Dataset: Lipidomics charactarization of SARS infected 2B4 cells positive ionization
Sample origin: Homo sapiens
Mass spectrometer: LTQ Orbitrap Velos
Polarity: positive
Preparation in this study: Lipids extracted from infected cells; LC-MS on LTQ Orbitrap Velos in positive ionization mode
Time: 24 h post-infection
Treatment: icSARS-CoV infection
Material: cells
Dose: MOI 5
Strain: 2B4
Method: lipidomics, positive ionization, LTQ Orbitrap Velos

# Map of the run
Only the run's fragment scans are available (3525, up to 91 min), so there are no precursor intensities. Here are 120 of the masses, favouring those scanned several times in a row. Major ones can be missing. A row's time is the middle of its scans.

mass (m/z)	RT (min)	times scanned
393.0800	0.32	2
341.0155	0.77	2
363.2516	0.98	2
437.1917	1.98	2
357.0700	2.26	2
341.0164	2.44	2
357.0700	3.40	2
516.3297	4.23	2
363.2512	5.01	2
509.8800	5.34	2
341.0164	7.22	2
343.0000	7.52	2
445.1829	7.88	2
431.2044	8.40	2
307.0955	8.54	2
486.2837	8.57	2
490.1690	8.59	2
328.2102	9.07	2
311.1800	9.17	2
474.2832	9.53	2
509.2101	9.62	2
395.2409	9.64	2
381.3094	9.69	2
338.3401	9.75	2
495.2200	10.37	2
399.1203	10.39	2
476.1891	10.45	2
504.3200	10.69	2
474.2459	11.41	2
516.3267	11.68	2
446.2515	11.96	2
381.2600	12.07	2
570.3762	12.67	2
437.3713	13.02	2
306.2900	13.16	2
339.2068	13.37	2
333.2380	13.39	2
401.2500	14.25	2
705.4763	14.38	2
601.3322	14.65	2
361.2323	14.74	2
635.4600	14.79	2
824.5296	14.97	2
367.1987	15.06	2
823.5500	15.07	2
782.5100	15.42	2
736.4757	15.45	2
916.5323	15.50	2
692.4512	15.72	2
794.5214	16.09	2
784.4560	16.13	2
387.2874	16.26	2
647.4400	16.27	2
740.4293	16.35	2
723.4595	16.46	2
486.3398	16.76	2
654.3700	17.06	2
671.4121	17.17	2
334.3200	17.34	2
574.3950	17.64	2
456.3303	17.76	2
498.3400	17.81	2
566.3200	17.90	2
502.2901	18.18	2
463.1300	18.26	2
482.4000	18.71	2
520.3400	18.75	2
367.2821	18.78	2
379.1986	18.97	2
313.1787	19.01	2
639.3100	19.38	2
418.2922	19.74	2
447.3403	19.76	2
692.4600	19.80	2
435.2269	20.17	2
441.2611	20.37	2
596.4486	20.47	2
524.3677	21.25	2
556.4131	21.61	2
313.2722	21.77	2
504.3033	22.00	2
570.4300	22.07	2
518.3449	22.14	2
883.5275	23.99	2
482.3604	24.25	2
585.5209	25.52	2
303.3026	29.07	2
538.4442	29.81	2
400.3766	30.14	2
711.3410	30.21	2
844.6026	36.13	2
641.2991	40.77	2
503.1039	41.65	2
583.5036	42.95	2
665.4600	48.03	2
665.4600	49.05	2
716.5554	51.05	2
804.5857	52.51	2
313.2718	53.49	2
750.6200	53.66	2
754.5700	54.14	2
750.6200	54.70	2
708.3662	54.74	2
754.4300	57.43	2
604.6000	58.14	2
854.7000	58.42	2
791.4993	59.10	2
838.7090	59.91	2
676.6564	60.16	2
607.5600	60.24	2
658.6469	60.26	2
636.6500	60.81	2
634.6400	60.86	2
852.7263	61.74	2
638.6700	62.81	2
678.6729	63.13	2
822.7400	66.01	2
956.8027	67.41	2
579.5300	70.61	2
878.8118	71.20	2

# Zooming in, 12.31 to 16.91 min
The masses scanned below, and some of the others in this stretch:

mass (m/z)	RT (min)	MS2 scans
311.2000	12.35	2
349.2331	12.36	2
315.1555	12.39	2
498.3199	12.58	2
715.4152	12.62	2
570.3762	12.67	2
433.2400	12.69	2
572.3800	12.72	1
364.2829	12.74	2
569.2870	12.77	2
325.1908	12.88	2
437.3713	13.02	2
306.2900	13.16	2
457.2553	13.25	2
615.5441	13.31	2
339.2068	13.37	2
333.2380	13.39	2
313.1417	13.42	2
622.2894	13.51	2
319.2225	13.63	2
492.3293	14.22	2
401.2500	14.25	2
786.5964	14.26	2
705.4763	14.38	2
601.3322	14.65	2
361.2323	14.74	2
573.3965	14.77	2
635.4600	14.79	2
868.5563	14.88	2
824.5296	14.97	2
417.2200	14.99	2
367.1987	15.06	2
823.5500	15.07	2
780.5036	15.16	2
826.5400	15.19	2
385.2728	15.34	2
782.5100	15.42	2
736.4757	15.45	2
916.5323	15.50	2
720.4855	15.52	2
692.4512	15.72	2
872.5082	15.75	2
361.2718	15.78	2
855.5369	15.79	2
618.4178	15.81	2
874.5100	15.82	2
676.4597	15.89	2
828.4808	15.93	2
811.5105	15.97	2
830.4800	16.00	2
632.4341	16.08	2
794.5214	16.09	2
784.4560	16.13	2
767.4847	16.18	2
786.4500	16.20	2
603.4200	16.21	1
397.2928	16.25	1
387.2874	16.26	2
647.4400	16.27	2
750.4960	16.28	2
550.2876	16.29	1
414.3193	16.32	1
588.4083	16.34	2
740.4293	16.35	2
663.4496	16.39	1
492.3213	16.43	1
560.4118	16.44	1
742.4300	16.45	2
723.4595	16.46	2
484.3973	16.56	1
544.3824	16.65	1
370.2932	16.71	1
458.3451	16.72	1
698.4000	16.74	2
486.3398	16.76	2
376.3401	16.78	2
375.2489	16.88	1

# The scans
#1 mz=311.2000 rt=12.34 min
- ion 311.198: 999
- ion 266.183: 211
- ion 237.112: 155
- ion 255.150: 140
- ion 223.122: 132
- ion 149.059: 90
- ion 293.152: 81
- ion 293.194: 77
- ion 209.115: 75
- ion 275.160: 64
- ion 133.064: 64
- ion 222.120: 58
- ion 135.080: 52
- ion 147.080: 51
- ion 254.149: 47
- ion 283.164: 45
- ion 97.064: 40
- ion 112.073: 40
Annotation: Ion formula probably C21H27O2+. This scan alone may not settle the call.

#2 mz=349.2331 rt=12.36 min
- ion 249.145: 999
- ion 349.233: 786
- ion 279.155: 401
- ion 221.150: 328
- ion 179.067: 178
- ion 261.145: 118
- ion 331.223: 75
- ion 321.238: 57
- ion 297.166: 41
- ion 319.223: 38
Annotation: Formula candidates: C19H34NaO4+, score 0.40. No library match.

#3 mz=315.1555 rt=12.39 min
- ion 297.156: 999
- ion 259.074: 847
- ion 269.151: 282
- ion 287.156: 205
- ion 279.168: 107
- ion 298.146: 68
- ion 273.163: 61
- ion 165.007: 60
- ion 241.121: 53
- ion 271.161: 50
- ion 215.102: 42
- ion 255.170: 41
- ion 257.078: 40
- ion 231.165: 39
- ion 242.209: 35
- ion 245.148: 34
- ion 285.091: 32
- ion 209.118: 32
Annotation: Ion formula probably C17H24NaO4+. Another ion of the same compound would help confirm this. Some main peaks are unassigned, so the spectrum may be mixed.

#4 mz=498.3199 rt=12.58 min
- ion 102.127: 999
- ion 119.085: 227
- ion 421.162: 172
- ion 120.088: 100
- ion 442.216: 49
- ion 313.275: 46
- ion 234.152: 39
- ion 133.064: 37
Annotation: Low-mass fragments fit 119.085 C9H11+, 102.127 C6H16N+. Formula: undetermined. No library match.

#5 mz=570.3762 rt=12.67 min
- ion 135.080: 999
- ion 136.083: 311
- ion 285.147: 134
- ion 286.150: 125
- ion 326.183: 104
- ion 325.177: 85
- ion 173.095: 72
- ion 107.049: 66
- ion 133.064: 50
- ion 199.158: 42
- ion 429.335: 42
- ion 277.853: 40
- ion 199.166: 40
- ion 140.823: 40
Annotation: Ion formula probably C34H52NO6+. Another ion of the same compound would help confirm this.
Peaks: 429.335 = C28H45O3+ | 285.147 = C18H21O3+ | 173.095 = C12H13O+ | 135.080 = C9H11O+ | 133.064 = C9H9O+ | 107.049 = C7H7O+

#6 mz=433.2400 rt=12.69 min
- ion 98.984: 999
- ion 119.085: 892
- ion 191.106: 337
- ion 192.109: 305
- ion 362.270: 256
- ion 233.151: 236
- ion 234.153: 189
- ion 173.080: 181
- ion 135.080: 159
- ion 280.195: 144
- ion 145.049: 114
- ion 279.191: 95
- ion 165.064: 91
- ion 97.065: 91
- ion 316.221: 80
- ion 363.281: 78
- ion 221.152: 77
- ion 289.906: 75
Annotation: Low-mass fragments fit 173.080 C8H13O4+, 135.080 C9H11O+, 119.085 C9H11+. Formula: undetermined. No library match.

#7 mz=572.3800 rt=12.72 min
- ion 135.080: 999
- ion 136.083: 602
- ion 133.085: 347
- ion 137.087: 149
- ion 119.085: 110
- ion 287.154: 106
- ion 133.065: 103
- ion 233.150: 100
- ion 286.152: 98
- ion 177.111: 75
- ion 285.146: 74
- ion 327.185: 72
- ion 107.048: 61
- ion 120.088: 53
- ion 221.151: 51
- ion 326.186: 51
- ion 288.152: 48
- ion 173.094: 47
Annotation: Low-mass fragments fit 135.080 C9H11O+, 133.085 C6H13O3+, 119.085 C9H11+, 107.048 C7H7O+. Commonly read as 133.085 (polyethylene glycol unit), though other structures fit. Formula: undetermined. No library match.

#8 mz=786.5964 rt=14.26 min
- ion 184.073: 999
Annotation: The ion is C44H85NO8P+. Class: Glycerophospholipids.
Peaks: 184.073 = C5H15NO4P+

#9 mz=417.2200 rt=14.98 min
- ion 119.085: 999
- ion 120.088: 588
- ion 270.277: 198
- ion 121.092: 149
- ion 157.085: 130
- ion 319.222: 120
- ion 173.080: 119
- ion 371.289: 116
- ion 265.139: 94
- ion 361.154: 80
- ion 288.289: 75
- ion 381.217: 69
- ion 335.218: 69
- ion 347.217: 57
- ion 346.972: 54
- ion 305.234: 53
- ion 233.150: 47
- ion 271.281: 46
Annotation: Low-mass fragments fit 157.085 C8H13O3+, 119.085 C9H11+. Formula: undetermined. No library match.

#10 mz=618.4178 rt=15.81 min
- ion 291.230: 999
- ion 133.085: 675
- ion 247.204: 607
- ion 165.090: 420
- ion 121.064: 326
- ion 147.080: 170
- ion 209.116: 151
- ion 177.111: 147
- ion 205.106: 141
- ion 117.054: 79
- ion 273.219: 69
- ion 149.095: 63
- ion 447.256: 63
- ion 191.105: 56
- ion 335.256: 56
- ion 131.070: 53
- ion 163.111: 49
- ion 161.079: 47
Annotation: Ion C32H60NO10+, likely [M+NH4]+ of C32H56O10; structure open. Class: Benzene and substituted derivatives.
Ranked candidates for C32H56O10 [M+NH4]+: CCCCCCCCCc1ccc(OCCOCCOCCOCCOCCOCCOCCOCCC(=O)O)cc1: 48% | CCCCCCCCCc1ccc(OCCOCCOCCOCCOCCOCCOCCOCC(=O)OC)cc1: 6% | something else: 46%
Peaks: 447.256 = C22H39O9+ | 335.256 = C21H35O3+ | 291.230 = C19H31O2+ | 273.219 = C19H29O+ | 247.204 = C17H27O+ | 209.116 = C12H17O3+ | 205.106 = C9H17O5+ | 191.105 = C12H15O2+ | 177.111 = C8H17O4+ | 165.090 = C10H13O2+ | 163.111 = C11H15O+ | 161.079 = C7H13O4+ | 149.095 = C10H13O+ | 147.080 = C10H11O+ | 133.085 = C6H13O3+ | 131.070 = C6H11O3+ | 121.064 = C8H9O+ | 117.054 = C5H9O3+

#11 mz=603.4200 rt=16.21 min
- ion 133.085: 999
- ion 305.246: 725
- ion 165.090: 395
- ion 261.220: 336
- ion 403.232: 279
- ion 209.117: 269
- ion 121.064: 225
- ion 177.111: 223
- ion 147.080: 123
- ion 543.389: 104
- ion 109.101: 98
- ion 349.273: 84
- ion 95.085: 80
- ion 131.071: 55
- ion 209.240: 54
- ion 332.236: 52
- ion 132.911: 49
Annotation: Low-mass fragments fit 133.085 C6H13O3+, 121.064 C8H9O+, 109.101 C8H13+, 95.085 C7H11+. Commonly read as 133.085 (polyethylene glycol unit), though other structures fit. Formula: undetermined. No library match.

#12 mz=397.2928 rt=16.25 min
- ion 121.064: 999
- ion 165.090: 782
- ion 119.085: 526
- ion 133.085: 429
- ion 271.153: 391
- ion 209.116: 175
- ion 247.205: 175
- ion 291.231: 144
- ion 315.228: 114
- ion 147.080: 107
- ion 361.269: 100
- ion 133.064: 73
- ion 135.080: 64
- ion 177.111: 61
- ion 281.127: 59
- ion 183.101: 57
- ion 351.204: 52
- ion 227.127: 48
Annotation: Ion C23H41O5+, likely [M+H]+ of C23H40O5; structure open.
Ranked candidates for C23H40O5 [M+H]+: nonoxynol 4, CCCCCCCCCc1ccc(OCCOCCOCCOCCO)cc1: 8% | CCCCCCC(C)(C)c1ccc(OCCOCCOCCOCCO)cc1: 6% | something else: 86%
Peaks: 291.231 = C19H31O2+ | 271.153 = C14H23O5+ | 247.205 = C17H27O+ | 227.127 = C12H19O4+ | 209.116 = C12H17O3+ | 183.101 = C10H15O3+ | 165.090 = C10H13O2+ | 147.080 = C10H11O+ | 135.080 = C9H11O+ | 133.064 = C9H9O+ | 121.064 = C8H9O+ | 119.085 = C9H11+

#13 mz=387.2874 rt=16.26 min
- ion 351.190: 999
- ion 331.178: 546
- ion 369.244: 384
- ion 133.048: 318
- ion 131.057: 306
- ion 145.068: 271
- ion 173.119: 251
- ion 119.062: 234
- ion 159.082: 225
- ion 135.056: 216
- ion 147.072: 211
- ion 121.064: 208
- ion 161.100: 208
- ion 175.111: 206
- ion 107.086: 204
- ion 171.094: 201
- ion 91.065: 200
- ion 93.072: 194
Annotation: Ion formula probably C25H39O3+. Some main peaks are unassigned, so the spectrum may be mixed.

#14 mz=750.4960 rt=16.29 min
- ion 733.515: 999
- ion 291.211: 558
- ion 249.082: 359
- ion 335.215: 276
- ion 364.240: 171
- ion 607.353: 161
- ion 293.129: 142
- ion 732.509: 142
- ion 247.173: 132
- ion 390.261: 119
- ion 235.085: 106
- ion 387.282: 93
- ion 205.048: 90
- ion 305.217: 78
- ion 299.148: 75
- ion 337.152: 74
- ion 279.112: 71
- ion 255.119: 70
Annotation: The ion is C38H72NO13+. This scan alone may not settle the call. Some main peaks are unassigned, so the spectrum may be mixed.

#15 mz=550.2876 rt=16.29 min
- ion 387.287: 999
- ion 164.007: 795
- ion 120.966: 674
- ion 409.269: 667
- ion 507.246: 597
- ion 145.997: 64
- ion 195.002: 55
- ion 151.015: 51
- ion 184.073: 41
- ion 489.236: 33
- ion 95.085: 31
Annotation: Likely the lipid LPE 22:5 (C27H46NO7P, [M+Na]+).
Peaks: 507.246 = C25H41NaO7P+ | 409.269 = C25H38NaO3+ | 387.287 = C25H39O3+ | 195.002 = C3H9NaO6P+ | 164.007 = C2H8NNaO4P+ | 145.997 = C2H6NNaO3P+

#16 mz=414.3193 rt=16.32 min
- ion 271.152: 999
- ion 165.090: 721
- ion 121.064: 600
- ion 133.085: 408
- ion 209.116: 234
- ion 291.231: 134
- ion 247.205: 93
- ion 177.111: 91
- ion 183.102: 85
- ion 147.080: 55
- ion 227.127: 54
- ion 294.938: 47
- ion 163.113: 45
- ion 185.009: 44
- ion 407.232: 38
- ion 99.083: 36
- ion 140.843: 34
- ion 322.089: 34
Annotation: Comes out with scan 12, and the two masses fit one molecule, C23H40O5, as [M+H]+ there and [M+NH4]+ here. The ion is then C23H44NO5+.
Peaks: 271.152 = C14H23O5+ | 227.127 = C12H19O4+ | 209.116 = C12H17O3+ | 165.090 = C10H13O2+ | 147.080 = C10H11O+ | 121.064 = C8H9O+

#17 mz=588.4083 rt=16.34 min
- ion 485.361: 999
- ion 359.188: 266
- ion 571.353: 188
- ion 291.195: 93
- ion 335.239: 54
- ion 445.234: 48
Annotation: Ion formula probably C31H58NO9+. This scan alone may not settle the call. Some main peaks are unassigned, so the spectrum may be mixed.

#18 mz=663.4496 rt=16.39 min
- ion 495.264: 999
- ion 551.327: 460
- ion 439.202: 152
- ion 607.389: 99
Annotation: [M+H]+ of C42H63O4P; probably Tris(2,4-di-tert-butylphenyl)phosphate, CC(C)(C)c1ccc(OP(=O)(Oc2ccc(C(C)(C)C)cc2C(C)(C)C)Oc2ccc(C(C)(C)C)cc2C(C)(C)C)c(C(C)(C)C)c1 or a near isomer. Class: Organic phosphoric acids and derivatives.
Ranked candidates for C42H63O4P [M+H]+: Tris(2,4-di-tert-butylphenyl)phosphate, CC(C)(C)c1ccc(OP(=O)(Oc2ccc(C(C)(C)C)cc2C(C)(C)C)Oc2ccc(C(C)(C)C)cc2C(C)(C)C)c(C(C)(C)C)c1: 40% | tris(3,5-ditert-butylphenyl) phosphate, CC(C)(C)c1cc(OP(=O)(Oc2cc(C(C)(C)C)cc(C(C)(C)C)c2)Oc2cc(C(C)(C)C)cc(C(C)(C)C)c2)cc(C(C)(C)C)c1: 4% | something else: 56%
Peaks: 607.389 = C38H56O4P+ | 551.327 = C34H48O4P+ | 495.264 = C30H40O4P+ | 439.202 = C26H32O4P+

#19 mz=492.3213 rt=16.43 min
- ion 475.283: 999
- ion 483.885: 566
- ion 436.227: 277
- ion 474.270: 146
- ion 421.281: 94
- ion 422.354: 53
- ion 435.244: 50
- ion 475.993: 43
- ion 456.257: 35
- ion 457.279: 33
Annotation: Ion formula probably C28H47NO4P+. Another ion of the same compound would help confirm this.

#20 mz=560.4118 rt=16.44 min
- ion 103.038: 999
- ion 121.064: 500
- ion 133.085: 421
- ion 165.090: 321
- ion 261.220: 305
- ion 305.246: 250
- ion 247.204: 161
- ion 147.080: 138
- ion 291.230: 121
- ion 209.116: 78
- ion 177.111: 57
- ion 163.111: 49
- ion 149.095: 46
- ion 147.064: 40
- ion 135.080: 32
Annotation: Ion formula probably C30H58NO8+.
Ranked candidates for C30H54O8 [M+NH4]+: CCCCCCCCCCc1ccc(OCCOCCOCCOCCOCCOCCOCCO)cc1 (in silico): 7% | CCCCCCCC(C)(C)c1ccc(OCCOCCOCCOCCOCCOCCOCCO)cc1 (in silico): 3% | something else: 90%
Peaks: 305.246 = C20H33O2+ | 291.230 = C19H31O2+ | 261.220 = C18H29O+ | 247.204 = C17H27O+ | 209.116 = C12H17O3+ | 165.090 = C10H13O2+ | 163.111 = C11H15O+ | 149.095 = C10H13O+ | 147.080 = C10H11O+ | 121.064 = C8H9O+ | 103.038 = C4H7O3+

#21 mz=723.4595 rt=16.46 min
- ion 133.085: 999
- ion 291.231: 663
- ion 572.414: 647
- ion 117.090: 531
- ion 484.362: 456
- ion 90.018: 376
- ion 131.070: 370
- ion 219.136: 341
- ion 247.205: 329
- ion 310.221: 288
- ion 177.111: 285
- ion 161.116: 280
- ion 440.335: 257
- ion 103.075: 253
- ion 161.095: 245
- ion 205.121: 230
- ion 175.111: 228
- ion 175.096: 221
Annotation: Low-mass fragments fit 161.116 C8H17O3+, 133.085 C6H13O3+, 131.070 C6H11O3+, 117.090 C6H13O2+, 103.075 C5H11O2+. Commonly read as 133.085 (polyethylene glycol unit), though other structures fit. Formula candidates: C35H67N2O13+, score 0.27. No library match.

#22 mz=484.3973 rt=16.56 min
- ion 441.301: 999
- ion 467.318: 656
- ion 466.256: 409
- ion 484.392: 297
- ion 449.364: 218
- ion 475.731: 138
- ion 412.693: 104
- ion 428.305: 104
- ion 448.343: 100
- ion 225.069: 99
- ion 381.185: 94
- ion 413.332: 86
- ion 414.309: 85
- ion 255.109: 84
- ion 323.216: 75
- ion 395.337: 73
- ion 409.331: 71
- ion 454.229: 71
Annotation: Ion formula probably C28H54NO5+. This scan alone may not settle the call. Some main peaks are unassigned, so the spectrum may be mixed.

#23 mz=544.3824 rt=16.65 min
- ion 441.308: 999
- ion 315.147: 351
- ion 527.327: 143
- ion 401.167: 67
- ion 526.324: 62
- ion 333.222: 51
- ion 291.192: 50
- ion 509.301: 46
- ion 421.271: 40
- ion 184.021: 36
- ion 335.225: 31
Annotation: Ion formula probably C29H54NO8+. This scan alone may not settle the call.

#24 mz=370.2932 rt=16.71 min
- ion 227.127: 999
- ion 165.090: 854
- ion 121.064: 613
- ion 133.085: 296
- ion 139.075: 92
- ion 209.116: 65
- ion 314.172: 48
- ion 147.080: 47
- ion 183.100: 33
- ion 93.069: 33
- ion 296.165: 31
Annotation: Ion C21H40NO4+, likely [M+NH4]+ of C21H36O4; structure open. Class: Phenol ethers.
Ranked candidates for C21H36O4 [M+NH4]+: CCCCCCC(C)(C)c1ccc(OCCOCCOCCO)cc1: 29% | something else: 71%
Peaks: 227.127 = C12H19O4+ | 165.090 = C10H13O2+ | 147.080 = C10H11O+ | 139.075 = C8H11O2+ | 121.064 = C8H9O+

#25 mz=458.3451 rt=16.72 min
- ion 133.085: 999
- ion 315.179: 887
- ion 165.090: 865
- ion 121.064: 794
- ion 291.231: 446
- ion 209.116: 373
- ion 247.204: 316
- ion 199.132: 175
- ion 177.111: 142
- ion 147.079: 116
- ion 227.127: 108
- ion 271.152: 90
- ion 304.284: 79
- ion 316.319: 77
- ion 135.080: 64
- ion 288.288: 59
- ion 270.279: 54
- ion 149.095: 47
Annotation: Tentatively CCCCCCC(C)(C)c1ccc(OCCOCCOCCOCCOCCO)cc1 or a related isomer (C25H44O6, [M+NH4]+). Class: Benzene and substituted derivatives.
Ranked candidates for C25H44O6 [M+NH4]+: CCCCCCC(C)(C)c1ccc(OCCOCCOCCOCCOCCO)cc1: 32% | CCCCCCCCCc1ccc(OCCOCCOCCOCCOCCO)cc1: 11% | CCCCCC(C)(CC)c1ccc(OCCOCCOCCOCCOCCO)cc1: 4% | CCC(C)CCC(CC)c1ccc(OCCOCCOCCOCCOCCO)cc1: 4% | something else: 49%
Peaks: 316.319 = C19H42NO2+ | 315.179 = C16H27O6+ | 304.284 = C17H38NO3+ | 288.288 = C17H38NO2+ | 271.152 = C14H23O5+ | 270.279 = C17H36NO+ | 247.204 = C17H27O+ | 227.127 = C12H19O4+ | 209.116 = C12H17O3+ | 199.132 = C11H19O3+ | 165.090 = C10H13O2+ | 149.095 = C10H13O+ | 147.079 = C10H11O+ | 135.080 = C9H11O+ | 121.064 = C8H9O+

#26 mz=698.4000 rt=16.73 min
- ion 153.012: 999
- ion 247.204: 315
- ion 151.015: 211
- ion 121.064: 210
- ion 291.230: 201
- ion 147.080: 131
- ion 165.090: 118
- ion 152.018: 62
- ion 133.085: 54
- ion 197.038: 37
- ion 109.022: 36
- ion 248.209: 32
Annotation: Low-mass fragments fit 133.085 C6H13O3+, 121.064 C8H9O+. Formula: undetermined. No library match.

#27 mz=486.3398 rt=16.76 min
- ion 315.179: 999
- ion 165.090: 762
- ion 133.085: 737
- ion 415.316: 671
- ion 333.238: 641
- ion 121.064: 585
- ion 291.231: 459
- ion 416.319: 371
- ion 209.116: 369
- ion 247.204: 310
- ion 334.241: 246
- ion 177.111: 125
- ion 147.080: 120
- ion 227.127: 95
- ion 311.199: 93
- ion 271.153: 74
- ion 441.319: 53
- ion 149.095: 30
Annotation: Ion C26H48NO7+, likely [M+NH4]+ of C26H44O7; structure open.
Ranked candidates for C26H44O7 [M+NH4]+: CCCCCCCCCc1ccc(OCCOCCOCCOCCOCCC(=O)O)cc1: 48% | something else: 52%
Peaks: 441.319 = C25H45O6+ | 315.179 = C16H27O6+ | 291.231 = C19H31O2+ | 271.153 = C14H23O5+ | 247.204 = C17H27O+ | 227.127 = C12H19O4+ | 209.116 = C12H17O3+ | 165.090 = C10H13O2+ | 147.080 = C10H11O+ | 121.064 = C8H9O+

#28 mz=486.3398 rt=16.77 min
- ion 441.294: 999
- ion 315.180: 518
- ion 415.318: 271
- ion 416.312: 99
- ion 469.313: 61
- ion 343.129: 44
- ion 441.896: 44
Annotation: Ion formula probably C26H48NO7+. This scan alone may not settle the call. Some main peaks are unassigned, so the spectrum may be mixed.

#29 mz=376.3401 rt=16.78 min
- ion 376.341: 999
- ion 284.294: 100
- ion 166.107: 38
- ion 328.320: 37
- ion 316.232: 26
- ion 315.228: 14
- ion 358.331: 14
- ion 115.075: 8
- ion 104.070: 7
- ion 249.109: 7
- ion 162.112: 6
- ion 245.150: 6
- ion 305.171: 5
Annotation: The ion is C21H46NO4+. Class: Organonitrogen compounds.
Ranked candidates for C21H46NO4 [M]+: CCCCCCCCCCCCCCC[N+](CO)(CCO)CC(O)CO (in silico): 6% | CCCCCCCCCCCCCCC[N+](CCO)(CCO)CC(O)O (in silico): 4% | something else: 90%
Peaks: 376.341 = C21H46NO4+ precursor | 358.331 = C21H44NO3+ | 328.320 = C20H42NO2+ | 284.294 = C18H38NO+ | 166.107 = C6H16NO4+ | 162.112 = C7H16NO3+ | 115.075 = C6H11O2+ | 104.070 = C4H10NO2+

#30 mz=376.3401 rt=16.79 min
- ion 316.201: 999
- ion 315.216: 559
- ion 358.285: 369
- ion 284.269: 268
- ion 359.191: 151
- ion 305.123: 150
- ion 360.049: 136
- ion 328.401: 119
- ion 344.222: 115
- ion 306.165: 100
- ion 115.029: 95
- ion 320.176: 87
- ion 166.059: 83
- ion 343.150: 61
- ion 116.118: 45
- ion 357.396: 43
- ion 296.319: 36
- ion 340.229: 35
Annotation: The ion is C21H46NO4+. This scan alone may not settle the call.

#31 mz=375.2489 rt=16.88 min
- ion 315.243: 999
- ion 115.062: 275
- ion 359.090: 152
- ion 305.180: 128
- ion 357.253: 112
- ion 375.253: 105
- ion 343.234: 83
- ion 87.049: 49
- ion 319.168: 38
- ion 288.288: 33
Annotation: Ion formula probably C21H36NaO4+. Another ion of the same compound would help confirm this. Some main peaks are unassigned, so the spectrum may be mixed.

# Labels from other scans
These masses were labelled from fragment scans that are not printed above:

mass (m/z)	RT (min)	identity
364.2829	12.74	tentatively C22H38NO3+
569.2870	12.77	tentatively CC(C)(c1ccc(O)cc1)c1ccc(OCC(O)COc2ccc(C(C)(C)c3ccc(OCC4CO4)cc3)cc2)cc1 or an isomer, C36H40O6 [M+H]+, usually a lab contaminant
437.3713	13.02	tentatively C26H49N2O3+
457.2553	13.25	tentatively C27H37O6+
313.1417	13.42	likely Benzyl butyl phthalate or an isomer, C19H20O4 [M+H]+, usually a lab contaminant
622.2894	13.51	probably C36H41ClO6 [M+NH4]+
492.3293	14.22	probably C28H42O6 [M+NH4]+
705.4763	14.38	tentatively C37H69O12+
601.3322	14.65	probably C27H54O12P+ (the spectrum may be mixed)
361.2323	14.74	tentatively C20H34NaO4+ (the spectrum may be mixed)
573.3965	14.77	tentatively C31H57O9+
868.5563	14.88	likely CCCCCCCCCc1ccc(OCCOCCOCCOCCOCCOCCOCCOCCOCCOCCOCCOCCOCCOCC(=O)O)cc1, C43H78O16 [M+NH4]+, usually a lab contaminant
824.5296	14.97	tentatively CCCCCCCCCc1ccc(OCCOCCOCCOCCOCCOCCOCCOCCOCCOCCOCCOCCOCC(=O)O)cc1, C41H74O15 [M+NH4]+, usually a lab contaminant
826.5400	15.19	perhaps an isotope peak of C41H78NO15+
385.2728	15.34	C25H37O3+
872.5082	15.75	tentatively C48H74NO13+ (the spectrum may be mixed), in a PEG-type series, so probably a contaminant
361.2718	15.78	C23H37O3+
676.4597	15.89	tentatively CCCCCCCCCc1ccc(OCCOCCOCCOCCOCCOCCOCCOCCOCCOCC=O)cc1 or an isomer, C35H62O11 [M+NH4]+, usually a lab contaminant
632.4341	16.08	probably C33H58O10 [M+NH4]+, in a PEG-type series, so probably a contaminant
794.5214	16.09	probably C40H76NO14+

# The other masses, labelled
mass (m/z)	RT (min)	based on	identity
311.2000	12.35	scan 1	tentatively C21H27O2+
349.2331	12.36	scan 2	unknown
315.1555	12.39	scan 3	tentatively C17H24NaO4+ (the spectrum may be mixed)
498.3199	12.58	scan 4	unknown
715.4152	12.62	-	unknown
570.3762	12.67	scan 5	tentatively C34H52NO6+
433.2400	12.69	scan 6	unknown
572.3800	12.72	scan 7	unknown
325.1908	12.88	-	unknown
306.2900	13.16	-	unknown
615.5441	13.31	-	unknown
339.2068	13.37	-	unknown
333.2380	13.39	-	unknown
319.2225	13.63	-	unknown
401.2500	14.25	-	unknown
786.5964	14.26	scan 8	C44H85NO8P+
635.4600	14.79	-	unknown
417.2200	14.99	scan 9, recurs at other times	unknown (perhaps background, or a peak's tail)
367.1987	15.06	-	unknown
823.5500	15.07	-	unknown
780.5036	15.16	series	probably an ethoxylated polymer, in a series with steps of C2H4O
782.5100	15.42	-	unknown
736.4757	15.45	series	probably an ethoxylated polymer, in a series with steps of C2H4O
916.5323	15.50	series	probably an ethoxylated polymer, in a series with steps of C2H4O
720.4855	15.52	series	probably an ethoxylated polymer, in a series with steps of C2H4O
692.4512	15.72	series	probably an ethoxylated polymer, in a series with steps of C2H4O
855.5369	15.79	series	probably an ethoxylated polymer, in a series with steps of C2H4O
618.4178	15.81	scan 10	probably C32H56O10 [M+NH4]+
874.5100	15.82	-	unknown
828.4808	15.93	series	probably an ethoxylated polymer, in a series with steps of C2H4O
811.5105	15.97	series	probably an ethoxylated polymer, in a series with steps of C2H4O
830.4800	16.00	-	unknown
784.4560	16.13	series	probably an ethoxylated polymer, in a series with steps of C2H4O
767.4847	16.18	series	probably an ethoxylated polymer, in a series with steps of C2H4O
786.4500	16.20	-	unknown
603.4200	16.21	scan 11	unknown
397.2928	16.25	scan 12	probably C23H40O5 [M+H]+
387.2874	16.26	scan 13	tentatively C25H39O3+ (the spectrum may be mixed)
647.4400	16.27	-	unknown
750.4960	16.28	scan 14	probably C38H72NO13+ (the spectrum may be mixed)
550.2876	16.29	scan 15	likely LPE 22:5, C27H46NO7P [M+Na]+
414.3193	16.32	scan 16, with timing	probably [M+NH4]+ of the molecule that gives 397.2928 (C23H40O5)
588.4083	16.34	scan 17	tentatively C31H58NO9+ (the spectrum may be mixed), in a PEG-type series, so probably a contaminant
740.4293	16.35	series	probably an ethoxylated polymer, in a series with steps of C2H4O
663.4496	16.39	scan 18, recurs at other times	likely Tris(2,4-di-tert-butylphenyl)phosphate or an isomer, C42H63O4P [M+H]+, usually a lab contaminant (perhaps background, or a peak's tail)
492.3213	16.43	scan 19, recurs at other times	tentatively C28H47NO4P+ (perhaps background, or a peak's tail)
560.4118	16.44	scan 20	tentatively C30H58NO8+
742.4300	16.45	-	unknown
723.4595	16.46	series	probably an ethoxylated polymer, in a series with steps of C2H4O
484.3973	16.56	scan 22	tentatively C28H54NO5+ (the spectrum may be mixed)
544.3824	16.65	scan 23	tentatively C29H54NO8+, in a PEG-type series, so probably a contaminant
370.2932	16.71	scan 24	probably C21H36O4 [M+NH4]+
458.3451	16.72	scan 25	tentatively CCCCCCC(C)(C)c1ccc(OCCOCCOCCOCCOCCO)cc1 or an isomer, C25H44O6 [M+NH4]+, usually a lab contaminant
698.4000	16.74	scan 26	unknown
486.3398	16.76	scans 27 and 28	probably C26H44O7 [M+NH4]+
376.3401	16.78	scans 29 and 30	C21H46NO4+
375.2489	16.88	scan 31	tentatively C21H36NaO4+ (the spectrum may be mixed)

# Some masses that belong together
- At 16.25 min, 2 masses probably come from one molecule, C23H40O5: 397.2928 [M+H]+ and 414.3193 [M+NH4]+.